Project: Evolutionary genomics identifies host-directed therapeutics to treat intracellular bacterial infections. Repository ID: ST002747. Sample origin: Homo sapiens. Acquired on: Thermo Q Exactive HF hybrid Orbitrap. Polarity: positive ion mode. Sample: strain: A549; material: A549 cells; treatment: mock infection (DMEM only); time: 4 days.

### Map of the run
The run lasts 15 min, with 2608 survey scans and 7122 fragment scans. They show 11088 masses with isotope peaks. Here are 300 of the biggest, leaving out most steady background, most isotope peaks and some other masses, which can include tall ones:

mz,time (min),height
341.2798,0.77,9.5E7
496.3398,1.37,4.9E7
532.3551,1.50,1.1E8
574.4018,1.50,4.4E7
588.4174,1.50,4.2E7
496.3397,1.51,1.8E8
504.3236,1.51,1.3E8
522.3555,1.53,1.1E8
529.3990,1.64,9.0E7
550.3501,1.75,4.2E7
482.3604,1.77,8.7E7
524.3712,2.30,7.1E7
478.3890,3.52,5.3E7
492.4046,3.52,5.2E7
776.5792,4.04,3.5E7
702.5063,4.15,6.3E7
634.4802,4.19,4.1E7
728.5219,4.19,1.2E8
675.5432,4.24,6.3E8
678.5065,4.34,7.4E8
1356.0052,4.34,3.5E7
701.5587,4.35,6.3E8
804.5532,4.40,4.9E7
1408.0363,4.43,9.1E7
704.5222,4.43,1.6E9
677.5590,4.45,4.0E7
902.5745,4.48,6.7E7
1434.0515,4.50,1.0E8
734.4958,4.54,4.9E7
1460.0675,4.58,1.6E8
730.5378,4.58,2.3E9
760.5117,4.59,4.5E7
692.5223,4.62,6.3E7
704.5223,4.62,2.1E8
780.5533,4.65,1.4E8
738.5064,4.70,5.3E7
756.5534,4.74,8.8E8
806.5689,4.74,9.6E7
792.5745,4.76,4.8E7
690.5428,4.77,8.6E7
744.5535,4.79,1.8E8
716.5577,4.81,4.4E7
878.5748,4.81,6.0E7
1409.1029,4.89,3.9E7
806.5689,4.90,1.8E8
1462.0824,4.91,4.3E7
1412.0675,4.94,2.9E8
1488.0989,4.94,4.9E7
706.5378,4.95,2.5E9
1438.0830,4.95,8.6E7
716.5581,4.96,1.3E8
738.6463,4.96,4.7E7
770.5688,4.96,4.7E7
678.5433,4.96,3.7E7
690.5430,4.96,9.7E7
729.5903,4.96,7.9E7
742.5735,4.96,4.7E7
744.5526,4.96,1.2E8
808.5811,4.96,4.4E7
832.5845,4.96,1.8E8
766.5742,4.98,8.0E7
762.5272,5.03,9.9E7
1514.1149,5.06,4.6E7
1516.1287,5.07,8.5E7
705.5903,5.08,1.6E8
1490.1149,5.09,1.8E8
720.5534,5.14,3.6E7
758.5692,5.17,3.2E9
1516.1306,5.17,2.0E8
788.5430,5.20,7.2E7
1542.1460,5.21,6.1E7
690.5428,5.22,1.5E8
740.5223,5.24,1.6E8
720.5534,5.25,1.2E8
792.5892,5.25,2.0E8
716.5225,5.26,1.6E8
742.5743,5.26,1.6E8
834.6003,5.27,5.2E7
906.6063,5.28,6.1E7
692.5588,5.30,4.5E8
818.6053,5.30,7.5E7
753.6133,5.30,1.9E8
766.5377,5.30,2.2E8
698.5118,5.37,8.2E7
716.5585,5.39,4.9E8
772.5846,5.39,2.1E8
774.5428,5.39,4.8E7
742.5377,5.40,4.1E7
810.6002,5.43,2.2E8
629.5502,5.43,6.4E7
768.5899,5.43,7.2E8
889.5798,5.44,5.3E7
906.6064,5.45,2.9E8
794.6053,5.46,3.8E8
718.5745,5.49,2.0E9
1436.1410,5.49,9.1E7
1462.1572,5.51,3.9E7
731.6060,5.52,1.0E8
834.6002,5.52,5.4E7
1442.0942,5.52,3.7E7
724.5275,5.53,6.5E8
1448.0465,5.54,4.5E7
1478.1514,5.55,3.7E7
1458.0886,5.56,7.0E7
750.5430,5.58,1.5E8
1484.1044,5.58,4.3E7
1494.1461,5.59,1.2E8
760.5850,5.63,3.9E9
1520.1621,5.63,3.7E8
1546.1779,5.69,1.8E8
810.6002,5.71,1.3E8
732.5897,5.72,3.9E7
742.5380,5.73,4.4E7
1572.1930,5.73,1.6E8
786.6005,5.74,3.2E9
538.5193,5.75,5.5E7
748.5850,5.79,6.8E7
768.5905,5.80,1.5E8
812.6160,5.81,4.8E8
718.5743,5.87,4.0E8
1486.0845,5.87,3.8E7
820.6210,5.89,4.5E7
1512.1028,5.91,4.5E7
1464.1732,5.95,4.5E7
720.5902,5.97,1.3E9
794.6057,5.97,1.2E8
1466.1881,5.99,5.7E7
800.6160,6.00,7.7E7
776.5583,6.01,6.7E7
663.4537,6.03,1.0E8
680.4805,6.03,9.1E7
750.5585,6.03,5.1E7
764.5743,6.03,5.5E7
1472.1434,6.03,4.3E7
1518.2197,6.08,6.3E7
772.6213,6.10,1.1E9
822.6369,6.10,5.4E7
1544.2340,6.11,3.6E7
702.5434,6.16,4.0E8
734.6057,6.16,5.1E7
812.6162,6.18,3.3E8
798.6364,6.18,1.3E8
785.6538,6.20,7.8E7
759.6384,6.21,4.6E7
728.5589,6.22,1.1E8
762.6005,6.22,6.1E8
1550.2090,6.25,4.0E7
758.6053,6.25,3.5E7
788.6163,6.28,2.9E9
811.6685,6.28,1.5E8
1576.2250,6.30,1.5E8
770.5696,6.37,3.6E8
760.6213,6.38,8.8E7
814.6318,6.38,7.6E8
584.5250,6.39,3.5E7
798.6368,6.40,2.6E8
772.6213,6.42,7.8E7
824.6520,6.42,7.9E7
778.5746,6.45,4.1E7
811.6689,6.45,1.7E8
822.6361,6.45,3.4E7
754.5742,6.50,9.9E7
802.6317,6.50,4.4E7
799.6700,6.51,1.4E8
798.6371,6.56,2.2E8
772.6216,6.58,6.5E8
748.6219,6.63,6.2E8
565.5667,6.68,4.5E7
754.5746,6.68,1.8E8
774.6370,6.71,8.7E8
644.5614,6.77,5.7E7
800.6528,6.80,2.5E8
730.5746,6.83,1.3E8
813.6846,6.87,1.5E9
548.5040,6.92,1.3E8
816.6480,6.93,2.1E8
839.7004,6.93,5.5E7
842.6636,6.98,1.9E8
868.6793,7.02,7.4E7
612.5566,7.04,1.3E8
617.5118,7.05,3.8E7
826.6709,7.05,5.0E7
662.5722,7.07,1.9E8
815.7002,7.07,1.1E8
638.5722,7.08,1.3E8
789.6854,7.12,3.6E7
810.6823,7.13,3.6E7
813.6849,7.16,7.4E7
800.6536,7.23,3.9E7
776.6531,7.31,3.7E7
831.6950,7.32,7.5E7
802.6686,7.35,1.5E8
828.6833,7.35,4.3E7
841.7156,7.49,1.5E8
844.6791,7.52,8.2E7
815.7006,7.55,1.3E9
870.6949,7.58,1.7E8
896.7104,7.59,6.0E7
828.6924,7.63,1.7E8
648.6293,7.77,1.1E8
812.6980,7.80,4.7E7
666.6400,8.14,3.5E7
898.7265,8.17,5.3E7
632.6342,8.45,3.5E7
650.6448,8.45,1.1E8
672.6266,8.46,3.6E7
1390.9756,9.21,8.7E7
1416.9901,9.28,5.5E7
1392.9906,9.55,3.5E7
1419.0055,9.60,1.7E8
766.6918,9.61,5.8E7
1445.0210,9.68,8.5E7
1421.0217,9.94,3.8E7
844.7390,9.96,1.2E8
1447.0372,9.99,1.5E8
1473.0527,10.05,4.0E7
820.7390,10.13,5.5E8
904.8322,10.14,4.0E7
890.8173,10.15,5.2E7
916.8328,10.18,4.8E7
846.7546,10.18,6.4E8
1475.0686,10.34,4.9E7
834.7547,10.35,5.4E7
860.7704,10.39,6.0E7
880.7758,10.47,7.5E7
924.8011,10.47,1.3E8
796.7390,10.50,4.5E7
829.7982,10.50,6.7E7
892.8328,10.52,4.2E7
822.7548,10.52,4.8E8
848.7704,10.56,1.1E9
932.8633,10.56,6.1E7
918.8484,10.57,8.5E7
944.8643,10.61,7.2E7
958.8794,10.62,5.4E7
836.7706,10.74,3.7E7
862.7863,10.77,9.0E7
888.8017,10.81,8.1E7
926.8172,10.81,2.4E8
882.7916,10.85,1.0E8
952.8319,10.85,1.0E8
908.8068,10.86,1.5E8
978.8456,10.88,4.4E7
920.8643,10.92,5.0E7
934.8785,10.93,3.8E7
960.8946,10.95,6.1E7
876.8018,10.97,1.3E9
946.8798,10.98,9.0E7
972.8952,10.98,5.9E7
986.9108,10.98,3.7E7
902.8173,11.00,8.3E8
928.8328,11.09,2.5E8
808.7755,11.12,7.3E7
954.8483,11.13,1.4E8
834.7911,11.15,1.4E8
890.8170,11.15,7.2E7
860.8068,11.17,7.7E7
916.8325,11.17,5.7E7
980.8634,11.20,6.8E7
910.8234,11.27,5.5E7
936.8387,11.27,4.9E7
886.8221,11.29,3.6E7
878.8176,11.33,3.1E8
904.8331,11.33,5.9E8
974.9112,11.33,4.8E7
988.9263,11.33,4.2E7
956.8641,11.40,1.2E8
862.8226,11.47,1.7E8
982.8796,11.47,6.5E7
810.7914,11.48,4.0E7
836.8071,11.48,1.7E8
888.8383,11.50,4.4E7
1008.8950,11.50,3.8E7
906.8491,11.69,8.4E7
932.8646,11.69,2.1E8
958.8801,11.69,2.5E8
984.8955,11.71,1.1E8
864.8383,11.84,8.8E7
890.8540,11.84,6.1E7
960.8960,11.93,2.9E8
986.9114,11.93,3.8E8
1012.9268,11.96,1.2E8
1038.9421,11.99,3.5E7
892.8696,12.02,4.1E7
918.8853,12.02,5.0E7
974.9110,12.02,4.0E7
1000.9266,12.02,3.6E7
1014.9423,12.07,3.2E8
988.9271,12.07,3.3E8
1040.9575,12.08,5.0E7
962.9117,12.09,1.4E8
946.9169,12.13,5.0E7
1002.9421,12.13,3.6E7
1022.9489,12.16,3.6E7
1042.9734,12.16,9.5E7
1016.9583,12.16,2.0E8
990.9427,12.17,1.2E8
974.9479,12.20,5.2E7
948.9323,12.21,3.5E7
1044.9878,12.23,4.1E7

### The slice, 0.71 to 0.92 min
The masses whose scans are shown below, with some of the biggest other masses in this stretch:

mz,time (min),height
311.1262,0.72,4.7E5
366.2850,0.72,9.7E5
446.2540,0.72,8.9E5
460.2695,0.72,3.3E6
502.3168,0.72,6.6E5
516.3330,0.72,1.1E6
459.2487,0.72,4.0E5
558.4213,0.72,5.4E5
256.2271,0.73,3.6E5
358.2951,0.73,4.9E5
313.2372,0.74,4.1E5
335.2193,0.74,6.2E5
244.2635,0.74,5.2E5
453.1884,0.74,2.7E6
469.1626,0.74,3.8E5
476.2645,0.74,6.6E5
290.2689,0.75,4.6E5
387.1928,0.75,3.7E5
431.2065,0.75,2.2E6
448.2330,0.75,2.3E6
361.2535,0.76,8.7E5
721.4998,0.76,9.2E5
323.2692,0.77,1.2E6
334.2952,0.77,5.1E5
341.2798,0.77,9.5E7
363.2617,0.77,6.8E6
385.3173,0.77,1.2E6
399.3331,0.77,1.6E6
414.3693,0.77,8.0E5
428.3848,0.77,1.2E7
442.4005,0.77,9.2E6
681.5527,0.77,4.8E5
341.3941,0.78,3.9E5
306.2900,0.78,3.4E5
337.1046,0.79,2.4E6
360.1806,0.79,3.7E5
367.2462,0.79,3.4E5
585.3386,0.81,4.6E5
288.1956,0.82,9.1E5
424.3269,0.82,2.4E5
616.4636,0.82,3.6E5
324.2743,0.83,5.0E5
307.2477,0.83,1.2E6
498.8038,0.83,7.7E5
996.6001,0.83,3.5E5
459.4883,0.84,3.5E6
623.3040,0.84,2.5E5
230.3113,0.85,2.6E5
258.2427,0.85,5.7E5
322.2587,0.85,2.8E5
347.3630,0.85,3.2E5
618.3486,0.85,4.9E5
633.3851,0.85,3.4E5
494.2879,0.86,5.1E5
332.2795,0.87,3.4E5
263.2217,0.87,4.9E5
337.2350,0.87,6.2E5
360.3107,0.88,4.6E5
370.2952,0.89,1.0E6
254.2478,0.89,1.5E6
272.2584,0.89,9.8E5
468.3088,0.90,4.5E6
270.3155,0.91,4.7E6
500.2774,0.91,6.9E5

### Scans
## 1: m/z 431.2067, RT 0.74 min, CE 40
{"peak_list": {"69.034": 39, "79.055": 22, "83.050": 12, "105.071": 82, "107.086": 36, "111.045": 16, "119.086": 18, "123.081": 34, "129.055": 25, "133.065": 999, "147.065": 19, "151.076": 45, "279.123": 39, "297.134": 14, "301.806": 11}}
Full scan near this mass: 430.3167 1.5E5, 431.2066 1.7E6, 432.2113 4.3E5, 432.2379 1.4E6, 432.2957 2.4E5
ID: Likely formula C24H30O7 ([M+H]+, ion C24H31O7+). Class: Benzene and substituted derivatives.
Fragment ions:
  151.076: C9H11O2+
  133.065: C9H9O+
  105.071: C8H9+

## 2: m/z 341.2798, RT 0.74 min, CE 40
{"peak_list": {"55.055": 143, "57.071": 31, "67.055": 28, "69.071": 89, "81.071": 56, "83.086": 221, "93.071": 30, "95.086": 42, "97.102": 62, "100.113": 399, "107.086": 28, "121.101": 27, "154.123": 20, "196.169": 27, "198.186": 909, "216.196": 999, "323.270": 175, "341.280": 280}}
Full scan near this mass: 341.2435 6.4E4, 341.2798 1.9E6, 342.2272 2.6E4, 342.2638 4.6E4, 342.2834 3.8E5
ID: Ion formula C19H37N2O3+; adduct and structure open. Class: Fatty Acyls.
Fragment ions:
  341.280: precursor
  216.196: C12H26NO2+
  198.186: C12H24NO+
  100.113: C6H14N+
  97.102: C7H13+
  95.086: C7H11+
  83.086: C6H11+
  81.071: C6H9+
  69.071: C5H9+
  55.055: C4H7+

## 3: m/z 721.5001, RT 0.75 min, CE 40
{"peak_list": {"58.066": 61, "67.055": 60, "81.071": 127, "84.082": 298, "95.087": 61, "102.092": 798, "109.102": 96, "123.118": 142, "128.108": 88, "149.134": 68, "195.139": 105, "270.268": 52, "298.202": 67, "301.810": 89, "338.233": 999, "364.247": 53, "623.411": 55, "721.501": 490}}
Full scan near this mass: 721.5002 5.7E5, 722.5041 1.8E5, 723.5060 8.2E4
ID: Low-mass fragments fit 149.134 C11H17+, 128.108 C7H14NO+, 123.118 C9H15+, 109.102 C8H13+, 102.092 C5H12NO+, 95.087 C7H11+, 84.082 C5H10N+. Formula candidates: C40H69N2O9+, score 0.35.

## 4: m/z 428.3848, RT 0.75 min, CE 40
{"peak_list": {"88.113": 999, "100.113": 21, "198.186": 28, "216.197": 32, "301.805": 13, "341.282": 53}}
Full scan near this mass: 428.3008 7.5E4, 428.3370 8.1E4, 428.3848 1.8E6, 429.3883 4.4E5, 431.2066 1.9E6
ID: Ion C24H50N3O3+; neutral C24H49N3O3, RDBE 2; structure open.
Fragment ions:
  341.282: C19H37N2O3+
  88.113: C5H14N+

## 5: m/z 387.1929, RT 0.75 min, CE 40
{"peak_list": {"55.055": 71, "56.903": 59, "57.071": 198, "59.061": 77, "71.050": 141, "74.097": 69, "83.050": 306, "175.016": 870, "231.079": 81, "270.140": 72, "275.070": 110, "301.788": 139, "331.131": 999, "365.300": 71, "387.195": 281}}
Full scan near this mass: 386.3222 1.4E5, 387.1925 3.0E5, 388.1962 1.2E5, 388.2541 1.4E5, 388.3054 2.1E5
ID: Tentative composition C21H27N2O5+.
Fragment ions:
  387.195: precursor
  331.131: C17H19N2O5+
  83.050: C5H7O+
  74.097: C4H12N+
  71.050: C4H7O+
  59.061: C2H7N2+
  57.071: C4H9+
  55.055: C4H7+

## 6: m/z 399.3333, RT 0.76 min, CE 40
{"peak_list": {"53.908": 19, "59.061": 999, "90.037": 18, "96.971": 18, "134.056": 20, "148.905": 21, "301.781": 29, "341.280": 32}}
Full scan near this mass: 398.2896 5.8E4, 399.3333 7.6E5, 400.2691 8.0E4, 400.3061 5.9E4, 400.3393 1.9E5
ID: Low-mass fragments fit 59.061 C2H7N2+. Formula candidates: C21H43N4O3+, score 0.24.

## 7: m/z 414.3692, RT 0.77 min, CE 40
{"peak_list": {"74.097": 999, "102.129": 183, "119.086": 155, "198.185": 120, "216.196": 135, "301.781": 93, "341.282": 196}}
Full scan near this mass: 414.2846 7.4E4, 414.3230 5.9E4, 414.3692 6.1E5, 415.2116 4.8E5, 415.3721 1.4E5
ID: Formula only (level 4): C23H47N3O3, [M+H]+.
Fragment ions:
  341.282: C19H37N2O3+
  216.196: C12H26NO2+
  198.185: C12H24NO+
  119.086: C9H11+
  102.129: C6H16N+
  74.097: C4H12N+

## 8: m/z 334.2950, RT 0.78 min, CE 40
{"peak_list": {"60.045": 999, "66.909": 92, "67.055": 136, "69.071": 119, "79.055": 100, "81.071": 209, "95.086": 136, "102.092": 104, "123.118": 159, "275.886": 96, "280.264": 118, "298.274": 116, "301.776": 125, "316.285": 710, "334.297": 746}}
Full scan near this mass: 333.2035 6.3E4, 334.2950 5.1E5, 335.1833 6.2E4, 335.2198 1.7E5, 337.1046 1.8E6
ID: Likely formula C18H39NO4 ([M+H]+, ion C18H40NO4+).
Fragment ions:
  334.297: precursor
  280.264: C18H34NO+
  123.118: C9H15+
  102.092: C5H12NO+
  95.086: C7H11+
  81.071: C6H9+
  79.055: C6H7+
  69.071: C5H9+
  67.055: C5H7+
  60.045: C2H6NO+

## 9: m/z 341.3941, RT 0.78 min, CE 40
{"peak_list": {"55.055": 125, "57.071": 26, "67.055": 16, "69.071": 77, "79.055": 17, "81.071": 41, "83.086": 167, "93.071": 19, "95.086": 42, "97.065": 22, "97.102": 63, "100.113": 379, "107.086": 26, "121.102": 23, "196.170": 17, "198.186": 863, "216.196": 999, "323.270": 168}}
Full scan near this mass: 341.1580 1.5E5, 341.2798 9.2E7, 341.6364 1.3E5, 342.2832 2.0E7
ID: Low-mass fragments fit 100.113 C6H14N+, 97.102 C7H13+, 83.086 C6H11+, 69.071 C5H9+. The spectrum may be mixed.

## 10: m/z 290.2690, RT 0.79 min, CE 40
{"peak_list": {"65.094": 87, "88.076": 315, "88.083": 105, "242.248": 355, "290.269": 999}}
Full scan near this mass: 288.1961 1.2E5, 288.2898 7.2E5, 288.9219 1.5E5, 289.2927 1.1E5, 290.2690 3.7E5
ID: Ion formula C16H36NO3+; adduct and structure open.
Structure candidates for C16H32O3 [M+NH4]+, most likely first:
  16-hydroxypalmitic acid, O=C(O)CCCCCCCCCCCCCCCO (0.27)
  other (0.73)
Fragment ions:
  290.269: precursor
  242.248: C15H32NO+
  88.076: C4H10NO+

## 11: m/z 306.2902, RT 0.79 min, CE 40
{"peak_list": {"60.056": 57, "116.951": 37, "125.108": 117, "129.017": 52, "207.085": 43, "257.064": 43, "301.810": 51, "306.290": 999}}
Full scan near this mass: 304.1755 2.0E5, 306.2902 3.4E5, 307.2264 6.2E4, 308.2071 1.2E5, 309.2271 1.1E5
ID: [M+H]+ of C19H35N3; best candidate, uncertain: 1,2,3-tricyclohexylguanidine, C1CCC(N=C(NC2CCCCC2)NC2CCCCC2)CC1.

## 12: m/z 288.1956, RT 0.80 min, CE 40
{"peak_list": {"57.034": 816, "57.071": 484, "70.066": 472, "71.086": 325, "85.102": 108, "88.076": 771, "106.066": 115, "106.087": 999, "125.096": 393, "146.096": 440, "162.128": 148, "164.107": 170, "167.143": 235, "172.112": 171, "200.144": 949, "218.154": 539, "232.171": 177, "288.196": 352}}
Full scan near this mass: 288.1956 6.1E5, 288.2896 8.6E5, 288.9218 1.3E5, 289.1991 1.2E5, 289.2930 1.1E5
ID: Ion formula C18H26NO2+; adduct and structure open.
Fragment ions:
  288.196: precursor
  232.171: C15H22NO+
  167.143: C11H19O+
  164.107: C10H14NO+
  162.128: C11H16N+
  125.096: C8H13O+
  106.087: C4H12NO2+
  106.066: C7H8N+
  88.076: C4H10NO+
  85.102: C6H13+
  71.086: C5H11+
  70.066: C4H8N+
  57.071: C4H9+
  57.034: C3H5O+

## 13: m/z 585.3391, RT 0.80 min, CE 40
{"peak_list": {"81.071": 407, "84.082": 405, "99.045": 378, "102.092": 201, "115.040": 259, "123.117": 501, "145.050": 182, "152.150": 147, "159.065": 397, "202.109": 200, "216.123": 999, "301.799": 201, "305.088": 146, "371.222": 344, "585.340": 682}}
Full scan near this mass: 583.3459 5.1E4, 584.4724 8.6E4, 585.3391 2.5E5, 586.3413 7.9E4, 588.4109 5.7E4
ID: Tentative composition C29H49N2O10+.
Fragment ions:
  585.340: precursor
  305.088: C12H17O9+
  202.109: C9H16NO4+
  145.050: C6H9O4+
  123.117: C9H15+
  115.040: C5H7O3+
  102.092: C5H12NO+
  99.045: C5H7O2+
  84.082: C5H10N+
  81.071: C6H9+

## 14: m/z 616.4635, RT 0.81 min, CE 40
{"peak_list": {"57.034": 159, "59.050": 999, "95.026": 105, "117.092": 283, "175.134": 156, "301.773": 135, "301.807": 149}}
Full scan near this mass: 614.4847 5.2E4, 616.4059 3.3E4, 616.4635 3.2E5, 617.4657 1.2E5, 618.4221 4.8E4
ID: [M+NH4]+ of C30H62O11, probably PPG (10), CC(O)COC(C)COC(C)COC(C)COC(C)COC(C)COC(C)COC(C)COC(C)COC(C)CO. Class: Organooxygen compounds.
Structure candidates for C30H62O11 [M+NH4]+, most likely first:
  PPG (10), CC(O)COC(C)COC(C)COC(C)COC(C)COC(C)COC(C)COC(C)COC(C)COC(C)CO (0.79)
  CC(O)COC(C)COC(C)COC(C)COC(C)COCC(C)OCC(C)OCC(C)OCC(C)OCC(C)O (0.06)
  other (0.15)
Fragment ions:
  175.134: C9H19O3+
  117.092: C6H13O2+
  59.050: C3H7O+
  57.034: C3H5O+

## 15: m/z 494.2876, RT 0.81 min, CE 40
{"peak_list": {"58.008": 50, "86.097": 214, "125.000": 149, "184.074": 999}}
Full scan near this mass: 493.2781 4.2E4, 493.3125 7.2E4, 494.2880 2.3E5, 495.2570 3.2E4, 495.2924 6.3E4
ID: Ion formula C23H45NO8P+; adduct and structure open. Class: Glycerophospholipids.
Fragment ions:
  184.074: C5H15NO4P+
  125.000: C2H6O4P+
  86.097: C5H12N+

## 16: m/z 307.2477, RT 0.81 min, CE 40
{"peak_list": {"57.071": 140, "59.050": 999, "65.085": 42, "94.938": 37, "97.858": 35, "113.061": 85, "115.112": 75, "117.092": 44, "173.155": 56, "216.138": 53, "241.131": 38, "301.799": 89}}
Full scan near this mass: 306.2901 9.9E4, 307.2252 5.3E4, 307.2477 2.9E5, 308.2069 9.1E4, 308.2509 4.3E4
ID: Likely formula C16H34O5 ([M+H]+, ion C16H35O5+). Class: Organooxygen compounds.
Fragment ions:
  173.155: C10H21O2+
  117.092: C6H13O2+
  115.112: C7H15O+
  113.061: C6H9O2+
  59.050: C3H7O+
  57.071: C4H9+

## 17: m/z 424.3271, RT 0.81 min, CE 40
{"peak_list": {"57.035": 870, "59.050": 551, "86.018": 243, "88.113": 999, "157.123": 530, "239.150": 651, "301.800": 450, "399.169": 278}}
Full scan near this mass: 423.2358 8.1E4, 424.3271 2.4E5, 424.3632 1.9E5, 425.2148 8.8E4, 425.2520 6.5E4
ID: Low-mass fragments fit 157.123 C9H17O2+, 88.113 C5H14N+.

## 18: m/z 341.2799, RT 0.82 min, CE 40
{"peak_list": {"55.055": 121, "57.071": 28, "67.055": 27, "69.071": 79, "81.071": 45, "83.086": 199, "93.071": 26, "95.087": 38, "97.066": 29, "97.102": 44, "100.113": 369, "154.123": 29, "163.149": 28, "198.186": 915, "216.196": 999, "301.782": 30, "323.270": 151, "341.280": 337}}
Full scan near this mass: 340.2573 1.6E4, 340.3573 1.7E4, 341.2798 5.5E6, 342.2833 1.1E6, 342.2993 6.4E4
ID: Ion formula C19H37N2O3+; adduct and structure open. Class: Fatty Acyls.
Fragment ions:
  341.280: precursor
  216.196: C12H26NO2+
  198.186: C12H24NO+
  100.113: C6H14N+
  97.102: C7H13+
  83.086: C6H11+
  81.071: C6H9+
  69.071: C5H9+
  55.055: C4H7+

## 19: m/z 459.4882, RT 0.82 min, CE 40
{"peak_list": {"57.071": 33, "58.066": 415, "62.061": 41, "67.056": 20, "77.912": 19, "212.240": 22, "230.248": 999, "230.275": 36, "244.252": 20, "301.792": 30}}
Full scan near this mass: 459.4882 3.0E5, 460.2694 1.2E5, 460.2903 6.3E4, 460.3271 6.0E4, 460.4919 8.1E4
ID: Tentative composition C28H63N2O2+.

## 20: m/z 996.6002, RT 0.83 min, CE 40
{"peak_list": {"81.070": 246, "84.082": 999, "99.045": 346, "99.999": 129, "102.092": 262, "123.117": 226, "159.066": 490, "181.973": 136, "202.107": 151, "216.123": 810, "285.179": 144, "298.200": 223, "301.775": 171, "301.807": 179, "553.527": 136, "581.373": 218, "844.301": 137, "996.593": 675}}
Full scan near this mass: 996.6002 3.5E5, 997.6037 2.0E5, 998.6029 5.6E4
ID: Low-mass fragments fit 123.117 C9H15+, 102.092 C5H12NO+, 99.045 C5H7O2+, 84.082 C5H10N+, 81.070 C6H9+.

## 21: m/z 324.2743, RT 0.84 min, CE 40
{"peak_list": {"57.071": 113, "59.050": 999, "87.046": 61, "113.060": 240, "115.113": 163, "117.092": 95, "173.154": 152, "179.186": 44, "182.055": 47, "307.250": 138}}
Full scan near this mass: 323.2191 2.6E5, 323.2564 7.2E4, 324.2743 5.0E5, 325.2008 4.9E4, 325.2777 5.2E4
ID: Comes out with scan 16, and the two masses fit one molecule, C16H34O5, as [M+H]+ there and [M+NH4]+ here. The ion is then C16H38NO5+.
Fragment ions:
  307.250: C16H35O5+
  173.154: C10H21O2+
  117.092: C6H13O2+
  115.113: C7H15O+
  113.060: C6H9O2+
  59.050: C3H7O+
  57.071: C4H9+

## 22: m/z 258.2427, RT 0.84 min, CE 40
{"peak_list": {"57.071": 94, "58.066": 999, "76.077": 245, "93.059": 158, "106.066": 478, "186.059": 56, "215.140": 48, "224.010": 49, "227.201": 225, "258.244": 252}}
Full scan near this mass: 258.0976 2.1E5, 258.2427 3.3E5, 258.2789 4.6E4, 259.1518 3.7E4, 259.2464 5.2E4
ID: Likely formula C15H31NO2 ([M+H]+, ion C15H32NO2+). Class: Fatty Acyls.
Structure candidates for C15H31NO2 [M+H]+, most likely first:
  N-(2-hydroxyethyl)-N-methyldodecanamide, CCCCCCCCCCCC(=O)N(C)CCO (0.10)
  other (0.90)
Fragment ions:
  258.244: precursor
  76.077: C3H10NO+
  58.066: C3H8N+
  57.071: C4H9+

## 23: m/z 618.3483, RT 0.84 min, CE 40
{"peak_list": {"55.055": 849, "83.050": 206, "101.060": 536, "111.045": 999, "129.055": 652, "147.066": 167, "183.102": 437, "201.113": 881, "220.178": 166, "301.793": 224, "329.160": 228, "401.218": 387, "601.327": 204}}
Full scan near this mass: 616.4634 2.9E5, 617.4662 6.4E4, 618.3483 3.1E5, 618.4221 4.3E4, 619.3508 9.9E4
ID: [M+NH4]+ of C30H48O12, probably (AA-BD)3 cyclic, O=C1CCCCC(=O)OCCCCOC(=O)CCCCC(=O)OCCCCOC(=O)CCCCC(=O)OCCCCO1. Class: Carboxylic acids and derivatives.
Structure candidates for C30H48O12 [M+NH4]+, most likely first:
  (AA-BD)3 cyclic, O=C1CCCCC(=O)OCCCCOC(=O)CCCCC(=O)OCCCCOC(=O)CCCCC(=O)OCCCCO1 (0.77)
  other (0.23)
Fragment ions:
  601.327: C30H49O12+
  401.218: C20H33O8+
  201.113: C10H17O4+
  147.066: C6H11O4+
  129.055: C6H9O3+
  111.045: C6H7O2+
  101.060: C5H9O2+
  83.050: C5H7O+
  55.055: C4H7+

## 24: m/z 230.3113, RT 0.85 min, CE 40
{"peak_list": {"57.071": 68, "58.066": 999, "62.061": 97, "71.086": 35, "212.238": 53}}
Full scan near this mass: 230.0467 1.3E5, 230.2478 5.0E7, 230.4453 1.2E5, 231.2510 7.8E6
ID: No annotation. The spectrum may be mixed.

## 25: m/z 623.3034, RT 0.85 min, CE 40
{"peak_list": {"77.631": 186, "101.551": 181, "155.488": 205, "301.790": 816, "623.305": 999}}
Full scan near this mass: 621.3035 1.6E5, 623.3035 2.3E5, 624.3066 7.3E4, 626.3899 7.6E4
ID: Elutes with scan 23, and the two masses fit one molecule, C30H48O12, as [M+NH4]+ there and [M+Na]+ here. That would make the ion C30H48NaO12+.

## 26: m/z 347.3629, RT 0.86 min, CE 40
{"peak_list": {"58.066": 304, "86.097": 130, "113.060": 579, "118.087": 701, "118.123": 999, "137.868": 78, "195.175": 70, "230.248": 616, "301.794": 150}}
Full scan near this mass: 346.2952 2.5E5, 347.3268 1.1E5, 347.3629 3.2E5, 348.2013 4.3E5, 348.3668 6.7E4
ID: Low-mass fragments fit 118.123 C6H16NO+, 118.087 C5H12NO2+, 113.060 C6H9O2+, 86.097 C5H12N+.

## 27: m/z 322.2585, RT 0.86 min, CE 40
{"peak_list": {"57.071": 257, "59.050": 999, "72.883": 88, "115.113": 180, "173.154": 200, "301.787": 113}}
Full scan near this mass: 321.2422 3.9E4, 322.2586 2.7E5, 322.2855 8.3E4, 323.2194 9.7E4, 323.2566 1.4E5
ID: Likely formula C16H32O5 ([M+NH4]+, ion C16H36NO5+). Class: Organooxygen compounds.
Fragment ions:
  115.113: C7H15O+
  59.050: C3H7O+
  57.071: C4H9+

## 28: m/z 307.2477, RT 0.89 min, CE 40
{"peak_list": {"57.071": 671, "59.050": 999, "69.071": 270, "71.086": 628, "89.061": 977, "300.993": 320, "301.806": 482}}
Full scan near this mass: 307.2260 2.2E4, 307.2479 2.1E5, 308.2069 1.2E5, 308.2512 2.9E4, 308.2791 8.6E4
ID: Likely formula C16H34O5 ([M+H]+, ion C16H35O5+). Class: Organooxygen compounds.
Structure candidates for C16H34O5 [M+H]+, most likely first:
  CCCCCCCCOCCOCCOCCOCCO (0.50)
  other (0.50)
Fragment ions:
  89.061: C4H9O2+
  71.086: C5H11+
  69.071: C5H9+
  59.050: C3H7O+
  57.071: C4H9+

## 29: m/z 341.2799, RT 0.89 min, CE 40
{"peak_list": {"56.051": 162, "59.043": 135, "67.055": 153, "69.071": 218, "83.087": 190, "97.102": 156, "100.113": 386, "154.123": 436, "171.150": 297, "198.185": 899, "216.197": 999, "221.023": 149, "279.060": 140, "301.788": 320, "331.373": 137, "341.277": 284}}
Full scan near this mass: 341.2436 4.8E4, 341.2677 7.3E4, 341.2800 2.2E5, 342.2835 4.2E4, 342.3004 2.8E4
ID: Likely formula C19H36N2O3 ([M+H]+, ion C19H37N2O3+). Class: Fatty Acyls.
Fragment ions:
  216.197: C12H26NO2+
  171.150: C9H19N2O+
  154.123: C9H16NO+
  100.113: C6H14N+
  97.102: C7H13+
  83.087: C6H11+
  69.071: C5H9+
  67.055: C5H7+
  56.051: C3H6N+

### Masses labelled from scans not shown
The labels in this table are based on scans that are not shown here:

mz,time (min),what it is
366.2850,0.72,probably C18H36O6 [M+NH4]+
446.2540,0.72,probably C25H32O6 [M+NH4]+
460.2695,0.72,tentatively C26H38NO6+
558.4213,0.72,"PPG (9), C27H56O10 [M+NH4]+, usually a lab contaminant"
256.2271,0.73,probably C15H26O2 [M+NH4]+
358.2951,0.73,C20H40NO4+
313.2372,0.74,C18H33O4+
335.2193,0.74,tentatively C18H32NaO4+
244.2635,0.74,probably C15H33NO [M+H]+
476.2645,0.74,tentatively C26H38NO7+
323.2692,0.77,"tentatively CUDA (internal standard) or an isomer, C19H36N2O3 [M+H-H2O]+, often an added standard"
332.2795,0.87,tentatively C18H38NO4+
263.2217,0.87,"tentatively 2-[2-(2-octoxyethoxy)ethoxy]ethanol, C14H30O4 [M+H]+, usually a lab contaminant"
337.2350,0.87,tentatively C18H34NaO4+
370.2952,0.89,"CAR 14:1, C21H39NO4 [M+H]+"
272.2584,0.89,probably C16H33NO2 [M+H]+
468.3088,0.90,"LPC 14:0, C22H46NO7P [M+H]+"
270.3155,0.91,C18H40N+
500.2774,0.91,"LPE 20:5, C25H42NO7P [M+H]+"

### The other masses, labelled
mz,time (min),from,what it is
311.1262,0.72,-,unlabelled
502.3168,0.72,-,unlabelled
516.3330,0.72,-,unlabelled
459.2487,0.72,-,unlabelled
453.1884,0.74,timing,probably [M+Na]+ of the molecule that gives 431.2065 (C24H30O7)
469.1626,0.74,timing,probably [M+K]+ of the molecule that gives 431.2065 (C24H30O7)
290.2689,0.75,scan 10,C16H36NO3+
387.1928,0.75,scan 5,tentatively C21H27N2O5+
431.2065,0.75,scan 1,probably C24H30O7 [M+H]+
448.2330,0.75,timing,probably [M+NH4]+ of the molecule that gives 431.2065 (C24H30O7)
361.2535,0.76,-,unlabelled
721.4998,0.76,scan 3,unlabelled
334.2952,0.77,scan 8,probably C18H39NO4 [M+H]+
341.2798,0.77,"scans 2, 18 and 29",probably C19H36N2O3 [M+H]+
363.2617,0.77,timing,probably [M+Na]+ of the molecule that gives 341.2798 (C19H36N2O3)
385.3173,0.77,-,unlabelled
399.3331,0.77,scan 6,unlabelled
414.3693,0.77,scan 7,probably C23H47N3O3 [M+H]+
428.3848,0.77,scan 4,C24H50N3O3+
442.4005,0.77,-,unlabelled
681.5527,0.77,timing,"probably [2M+H]+ of the molecule that gives 323.2692 (tentatively CUDA (internal standard) or an isomer), often an added standard"
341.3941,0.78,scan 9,unlabelled
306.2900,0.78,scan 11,"tentatively 1,2,3-tricyclohexylguanidine, C19H35N3 [M+H]+, usually a lab contaminant"
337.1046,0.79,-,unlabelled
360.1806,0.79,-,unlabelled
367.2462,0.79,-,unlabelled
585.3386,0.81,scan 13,tentatively C29H49N2O10+
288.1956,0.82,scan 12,C18H26NO2+
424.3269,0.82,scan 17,unlabelled
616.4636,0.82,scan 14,"likely PPG (10), C30H62O11 [M+NH4]+, usually a lab contaminant"
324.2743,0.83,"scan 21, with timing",probably [M+NH4]+ of the molecule that gives 307.2477 (C16H34O5)
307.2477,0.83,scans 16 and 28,probably C16H34O5 [M+H]+
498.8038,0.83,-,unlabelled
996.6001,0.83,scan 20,unlabelled
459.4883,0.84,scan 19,tentatively C28H63N2O2+
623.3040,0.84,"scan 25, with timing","probably [M+Na]+ of the molecule that gives 618.3486 (likely (AA-BD)3 cyclic), usually a lab contaminant"
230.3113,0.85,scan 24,unlabelled
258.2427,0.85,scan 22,probably C15H31NO2 [M+H]+
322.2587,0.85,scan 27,probably C16H32O5 [M+NH4]+
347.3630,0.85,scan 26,unlabelled
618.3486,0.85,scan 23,"likely (AA-BD)3 cyclic, C30H48O12 [M+NH4]+, usually a lab contaminant"
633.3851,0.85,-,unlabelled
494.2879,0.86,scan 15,C23H45NO8P+
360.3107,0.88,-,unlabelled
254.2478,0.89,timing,probably [M+H-H2O]+ of the molecule that gives 272.2584 (C16H33NO2)

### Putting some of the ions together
- At 0.75 min, 4 masses probably come from one molecule, C24H30O7: 431.2065 [M+H]+, 453.1884 [M+Na]+, 448.2330 [M+NH4]+ and 469.1626 [M+K]+.
- At 0.77 min, 2 masses probably come from one molecule, tentatively CUDA (internal standard) or an isomer (C19H36N2O3), often an added standard: 323.2692 [M+H-H2O]+ and 681.5527 [2M+H]+.
- At 0.77 min, 2 masses probably come from one molecule, C19H36N2O3: 341.2798 [M+H]+ and 363.2617 [M+Na]+.
- At 0.83 min, 2 masses probably come from one molecule, C16H34O5: 307.2477 [M+H]+ and 324.2743 [M+NH4]+.
- At 0.85 min, 2 masses probably come from one molecule, likely (AA-BD)3 cyclic (C30H48O12), usually a lab contaminant: 618.3486 [M+NH4]+ and 623.3040 [M+Na]+.
- At 0.89 min, 2 masses probably come from one molecule, C16H33NO2: 272.2584 [M+H]+ and 254.2478 [M+H-H2O]+.